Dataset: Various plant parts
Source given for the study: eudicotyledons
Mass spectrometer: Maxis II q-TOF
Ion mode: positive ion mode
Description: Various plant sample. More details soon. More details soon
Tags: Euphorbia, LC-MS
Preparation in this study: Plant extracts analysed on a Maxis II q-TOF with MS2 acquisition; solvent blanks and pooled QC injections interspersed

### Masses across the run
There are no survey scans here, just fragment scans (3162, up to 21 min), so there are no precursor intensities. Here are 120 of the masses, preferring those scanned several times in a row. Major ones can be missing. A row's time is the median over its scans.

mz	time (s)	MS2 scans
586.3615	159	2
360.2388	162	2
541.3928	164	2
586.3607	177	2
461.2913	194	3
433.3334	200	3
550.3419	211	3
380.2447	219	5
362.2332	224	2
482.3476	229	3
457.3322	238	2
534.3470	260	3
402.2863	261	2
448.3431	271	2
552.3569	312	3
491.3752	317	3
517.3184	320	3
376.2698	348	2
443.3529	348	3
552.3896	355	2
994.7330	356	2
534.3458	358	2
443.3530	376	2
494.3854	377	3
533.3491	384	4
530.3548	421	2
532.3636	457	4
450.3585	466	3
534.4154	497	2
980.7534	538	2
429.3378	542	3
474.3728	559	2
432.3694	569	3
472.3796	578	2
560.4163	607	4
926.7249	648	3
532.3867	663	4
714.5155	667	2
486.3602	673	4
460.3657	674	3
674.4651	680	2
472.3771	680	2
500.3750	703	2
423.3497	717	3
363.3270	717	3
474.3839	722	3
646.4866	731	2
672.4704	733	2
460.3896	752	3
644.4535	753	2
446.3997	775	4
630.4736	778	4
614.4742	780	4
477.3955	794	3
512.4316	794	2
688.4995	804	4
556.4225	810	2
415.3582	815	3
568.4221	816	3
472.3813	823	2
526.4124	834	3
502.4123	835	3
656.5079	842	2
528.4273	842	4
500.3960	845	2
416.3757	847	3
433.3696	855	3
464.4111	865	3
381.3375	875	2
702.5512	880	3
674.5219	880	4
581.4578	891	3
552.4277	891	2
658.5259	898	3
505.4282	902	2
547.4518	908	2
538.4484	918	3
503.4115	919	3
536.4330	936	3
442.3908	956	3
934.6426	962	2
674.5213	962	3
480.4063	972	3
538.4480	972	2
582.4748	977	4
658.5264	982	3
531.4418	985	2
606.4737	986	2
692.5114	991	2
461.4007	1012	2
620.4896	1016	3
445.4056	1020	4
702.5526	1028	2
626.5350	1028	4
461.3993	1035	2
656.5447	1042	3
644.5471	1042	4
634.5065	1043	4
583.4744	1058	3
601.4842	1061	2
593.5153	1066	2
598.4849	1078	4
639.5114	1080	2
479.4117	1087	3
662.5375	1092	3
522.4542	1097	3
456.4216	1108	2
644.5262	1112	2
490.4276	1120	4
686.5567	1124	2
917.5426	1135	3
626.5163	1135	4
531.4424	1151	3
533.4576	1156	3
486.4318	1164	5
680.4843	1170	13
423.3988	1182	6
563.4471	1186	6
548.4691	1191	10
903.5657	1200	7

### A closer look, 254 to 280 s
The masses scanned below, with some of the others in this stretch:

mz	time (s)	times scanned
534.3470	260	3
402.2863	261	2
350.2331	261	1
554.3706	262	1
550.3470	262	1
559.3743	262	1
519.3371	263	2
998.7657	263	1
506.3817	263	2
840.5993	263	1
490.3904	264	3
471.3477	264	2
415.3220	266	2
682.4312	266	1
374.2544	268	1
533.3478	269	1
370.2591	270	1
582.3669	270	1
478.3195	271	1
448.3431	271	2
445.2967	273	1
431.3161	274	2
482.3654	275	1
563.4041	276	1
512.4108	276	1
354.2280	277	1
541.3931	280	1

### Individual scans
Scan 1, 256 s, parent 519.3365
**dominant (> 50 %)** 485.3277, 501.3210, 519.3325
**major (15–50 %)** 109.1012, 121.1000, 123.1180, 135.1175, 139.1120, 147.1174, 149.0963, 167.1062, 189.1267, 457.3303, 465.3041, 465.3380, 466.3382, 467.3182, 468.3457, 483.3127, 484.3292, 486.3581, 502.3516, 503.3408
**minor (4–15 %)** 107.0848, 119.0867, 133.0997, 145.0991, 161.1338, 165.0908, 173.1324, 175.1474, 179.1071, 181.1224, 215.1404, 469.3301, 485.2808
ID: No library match. No formula scored well. Precursor loses 3 H2O to 465.3041. Fragments with one fitting formula: 119.0867 C9H11+, 109.1012 C8H13+.

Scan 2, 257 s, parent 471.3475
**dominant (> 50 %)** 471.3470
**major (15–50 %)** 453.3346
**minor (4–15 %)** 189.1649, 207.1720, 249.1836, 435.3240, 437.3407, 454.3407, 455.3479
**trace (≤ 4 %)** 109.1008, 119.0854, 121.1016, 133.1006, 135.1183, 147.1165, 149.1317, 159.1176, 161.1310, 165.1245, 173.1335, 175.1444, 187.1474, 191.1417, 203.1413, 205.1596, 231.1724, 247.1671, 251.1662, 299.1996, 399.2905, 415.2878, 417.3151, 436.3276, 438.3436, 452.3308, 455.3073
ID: Ion formula C30H47O4+; adduct and structure open. This scan alone may not settle the call.

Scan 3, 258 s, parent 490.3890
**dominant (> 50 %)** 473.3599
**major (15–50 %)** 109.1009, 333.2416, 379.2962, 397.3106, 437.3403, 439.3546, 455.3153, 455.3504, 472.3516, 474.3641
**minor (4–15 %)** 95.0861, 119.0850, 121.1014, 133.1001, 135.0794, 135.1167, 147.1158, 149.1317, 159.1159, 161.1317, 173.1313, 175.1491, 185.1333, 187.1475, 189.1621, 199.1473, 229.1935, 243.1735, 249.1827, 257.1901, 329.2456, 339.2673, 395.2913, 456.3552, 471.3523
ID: Ion formula C30H52NO4+; adduct and structure open. This scan alone may not settle the call.

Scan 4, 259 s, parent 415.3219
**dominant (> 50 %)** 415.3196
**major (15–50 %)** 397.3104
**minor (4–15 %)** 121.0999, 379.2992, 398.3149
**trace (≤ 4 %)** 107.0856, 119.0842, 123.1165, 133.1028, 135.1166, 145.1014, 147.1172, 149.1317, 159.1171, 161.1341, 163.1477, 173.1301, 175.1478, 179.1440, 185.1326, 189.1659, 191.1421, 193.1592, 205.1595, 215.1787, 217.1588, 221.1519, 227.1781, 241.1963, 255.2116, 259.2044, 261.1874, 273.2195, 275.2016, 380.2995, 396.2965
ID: Ion formula C27H43O3+; adduct and structure open. (p = 1.00)

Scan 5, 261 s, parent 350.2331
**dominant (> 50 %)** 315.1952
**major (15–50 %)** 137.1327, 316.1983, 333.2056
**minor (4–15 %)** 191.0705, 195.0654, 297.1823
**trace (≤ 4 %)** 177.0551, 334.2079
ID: Ion C20H32NO4+, likely [M+NH4]+ of C20H28O4; structure open. (p = 0.94)

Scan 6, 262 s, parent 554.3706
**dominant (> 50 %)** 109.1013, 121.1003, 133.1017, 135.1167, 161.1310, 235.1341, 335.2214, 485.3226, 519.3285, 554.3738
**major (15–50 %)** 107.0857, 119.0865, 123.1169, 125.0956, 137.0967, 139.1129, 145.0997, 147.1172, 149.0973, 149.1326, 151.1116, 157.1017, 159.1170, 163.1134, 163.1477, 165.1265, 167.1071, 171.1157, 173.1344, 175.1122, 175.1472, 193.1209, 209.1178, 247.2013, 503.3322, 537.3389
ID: Ion formula probably C30H52NO8+. (p = 0.80)

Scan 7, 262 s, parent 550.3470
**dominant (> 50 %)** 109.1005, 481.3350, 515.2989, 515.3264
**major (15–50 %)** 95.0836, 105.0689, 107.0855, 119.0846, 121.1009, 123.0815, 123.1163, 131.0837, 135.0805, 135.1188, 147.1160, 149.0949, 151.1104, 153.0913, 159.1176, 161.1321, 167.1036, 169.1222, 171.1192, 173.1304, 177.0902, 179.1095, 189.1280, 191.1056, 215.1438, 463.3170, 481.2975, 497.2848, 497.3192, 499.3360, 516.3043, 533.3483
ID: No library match. No formula scored well. Fragments with one fitting formula: 123.0815 C8H11O+, 107.0855 C8H11+.

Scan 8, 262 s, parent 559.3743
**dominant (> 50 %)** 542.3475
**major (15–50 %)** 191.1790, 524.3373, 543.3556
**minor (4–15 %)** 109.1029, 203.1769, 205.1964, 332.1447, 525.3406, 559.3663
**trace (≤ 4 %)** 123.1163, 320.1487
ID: Ion formula probably C32H51N2O6+. Another ion of the same compound would help confirm this. (p = 0.77)

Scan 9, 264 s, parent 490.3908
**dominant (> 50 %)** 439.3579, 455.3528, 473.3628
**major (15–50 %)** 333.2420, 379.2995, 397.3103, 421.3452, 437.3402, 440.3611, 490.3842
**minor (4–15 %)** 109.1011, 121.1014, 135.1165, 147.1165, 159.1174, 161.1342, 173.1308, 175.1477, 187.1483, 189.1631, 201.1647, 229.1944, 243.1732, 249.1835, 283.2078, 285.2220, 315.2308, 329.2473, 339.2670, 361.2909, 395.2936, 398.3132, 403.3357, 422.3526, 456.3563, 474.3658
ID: Ion formula probably C30H52NO4+. (p = 0.75)

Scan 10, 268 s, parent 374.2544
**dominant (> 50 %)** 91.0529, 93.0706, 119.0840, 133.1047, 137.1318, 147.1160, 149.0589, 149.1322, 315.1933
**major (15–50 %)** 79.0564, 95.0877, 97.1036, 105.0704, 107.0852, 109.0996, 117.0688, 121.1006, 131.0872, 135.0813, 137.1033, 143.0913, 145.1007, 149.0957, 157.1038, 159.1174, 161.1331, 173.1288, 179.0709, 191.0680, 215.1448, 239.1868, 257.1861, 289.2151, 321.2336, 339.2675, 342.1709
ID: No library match. No formula scored well. Fragments with one fitting formula: 105.0704 C8H9+, 93.0706 C7H9+.

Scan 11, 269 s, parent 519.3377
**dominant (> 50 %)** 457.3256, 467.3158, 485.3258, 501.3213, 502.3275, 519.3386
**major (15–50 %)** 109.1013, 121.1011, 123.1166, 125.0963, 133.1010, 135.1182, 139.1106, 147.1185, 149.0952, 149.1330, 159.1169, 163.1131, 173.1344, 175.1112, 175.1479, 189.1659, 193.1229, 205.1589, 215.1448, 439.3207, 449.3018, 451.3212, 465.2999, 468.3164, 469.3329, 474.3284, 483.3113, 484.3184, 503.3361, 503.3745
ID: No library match. No formula scored well. Fragments with one fitting formula: 163.1131 C11H15O+, 109.1013 C8H13+.

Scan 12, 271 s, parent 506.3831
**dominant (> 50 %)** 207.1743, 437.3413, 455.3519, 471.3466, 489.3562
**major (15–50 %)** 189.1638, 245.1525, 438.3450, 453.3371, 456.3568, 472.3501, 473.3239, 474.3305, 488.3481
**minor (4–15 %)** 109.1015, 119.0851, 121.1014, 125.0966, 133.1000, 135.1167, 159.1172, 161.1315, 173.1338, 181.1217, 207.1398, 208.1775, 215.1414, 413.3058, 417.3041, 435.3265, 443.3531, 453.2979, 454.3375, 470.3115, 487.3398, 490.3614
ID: Ion formula probably C30H52NO5+.

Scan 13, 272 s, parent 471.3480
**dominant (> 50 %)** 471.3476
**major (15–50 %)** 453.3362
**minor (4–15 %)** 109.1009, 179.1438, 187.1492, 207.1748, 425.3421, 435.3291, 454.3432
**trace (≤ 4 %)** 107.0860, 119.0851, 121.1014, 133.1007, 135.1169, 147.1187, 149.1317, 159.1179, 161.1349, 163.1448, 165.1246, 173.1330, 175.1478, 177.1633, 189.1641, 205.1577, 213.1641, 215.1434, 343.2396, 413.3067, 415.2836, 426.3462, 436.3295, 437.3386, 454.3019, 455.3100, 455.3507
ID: Ion formula C30H47O4+; adduct and structure open. (p = 0.99)

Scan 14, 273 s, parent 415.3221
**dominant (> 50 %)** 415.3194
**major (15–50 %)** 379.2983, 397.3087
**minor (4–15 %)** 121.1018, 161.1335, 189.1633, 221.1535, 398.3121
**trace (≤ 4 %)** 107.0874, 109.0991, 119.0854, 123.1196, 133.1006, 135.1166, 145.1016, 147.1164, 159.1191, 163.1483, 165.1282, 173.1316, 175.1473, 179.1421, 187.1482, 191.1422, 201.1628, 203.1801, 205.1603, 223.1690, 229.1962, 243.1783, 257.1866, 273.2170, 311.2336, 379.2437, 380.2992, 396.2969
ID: Ion formula C27H43O3+; adduct and structure open. This scan alone may not settle the call.

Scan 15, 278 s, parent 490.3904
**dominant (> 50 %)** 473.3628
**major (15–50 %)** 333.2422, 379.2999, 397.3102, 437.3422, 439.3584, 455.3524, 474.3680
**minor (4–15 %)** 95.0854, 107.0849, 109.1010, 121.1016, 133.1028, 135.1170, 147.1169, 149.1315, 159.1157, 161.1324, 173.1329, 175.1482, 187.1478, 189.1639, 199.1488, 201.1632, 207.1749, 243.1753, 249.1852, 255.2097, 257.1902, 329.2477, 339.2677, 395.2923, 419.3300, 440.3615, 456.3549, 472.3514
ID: Ion formula probably C30H52NO4+. (p = 0.75)

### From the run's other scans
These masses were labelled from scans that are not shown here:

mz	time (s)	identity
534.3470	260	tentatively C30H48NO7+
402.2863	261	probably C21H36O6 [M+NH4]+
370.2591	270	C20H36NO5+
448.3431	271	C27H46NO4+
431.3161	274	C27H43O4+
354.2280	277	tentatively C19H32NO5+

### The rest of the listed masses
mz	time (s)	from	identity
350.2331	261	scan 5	probably C20H28O4 [M+NH4]+
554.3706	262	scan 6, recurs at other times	tentatively C30H52NO8+ (perhaps background, or a peak's tail)
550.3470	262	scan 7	unknown
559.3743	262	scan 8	tentatively C32H51N2O6+
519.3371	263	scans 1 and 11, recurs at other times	unknown (perhaps background, or a peak's tail)
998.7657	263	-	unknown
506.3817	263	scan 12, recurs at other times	tentatively C30H52NO5+ (perhaps background, or a peak's tail)
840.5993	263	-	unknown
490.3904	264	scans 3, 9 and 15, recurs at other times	probably C30H52NO4+ (perhaps background, or a peak's tail)
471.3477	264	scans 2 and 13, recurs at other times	probably C30H47O4+ (perhaps background, or a peak's tail)
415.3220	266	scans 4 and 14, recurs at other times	C27H43O3+ (perhaps background, or a peak's tail)
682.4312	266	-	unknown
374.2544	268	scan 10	unknown
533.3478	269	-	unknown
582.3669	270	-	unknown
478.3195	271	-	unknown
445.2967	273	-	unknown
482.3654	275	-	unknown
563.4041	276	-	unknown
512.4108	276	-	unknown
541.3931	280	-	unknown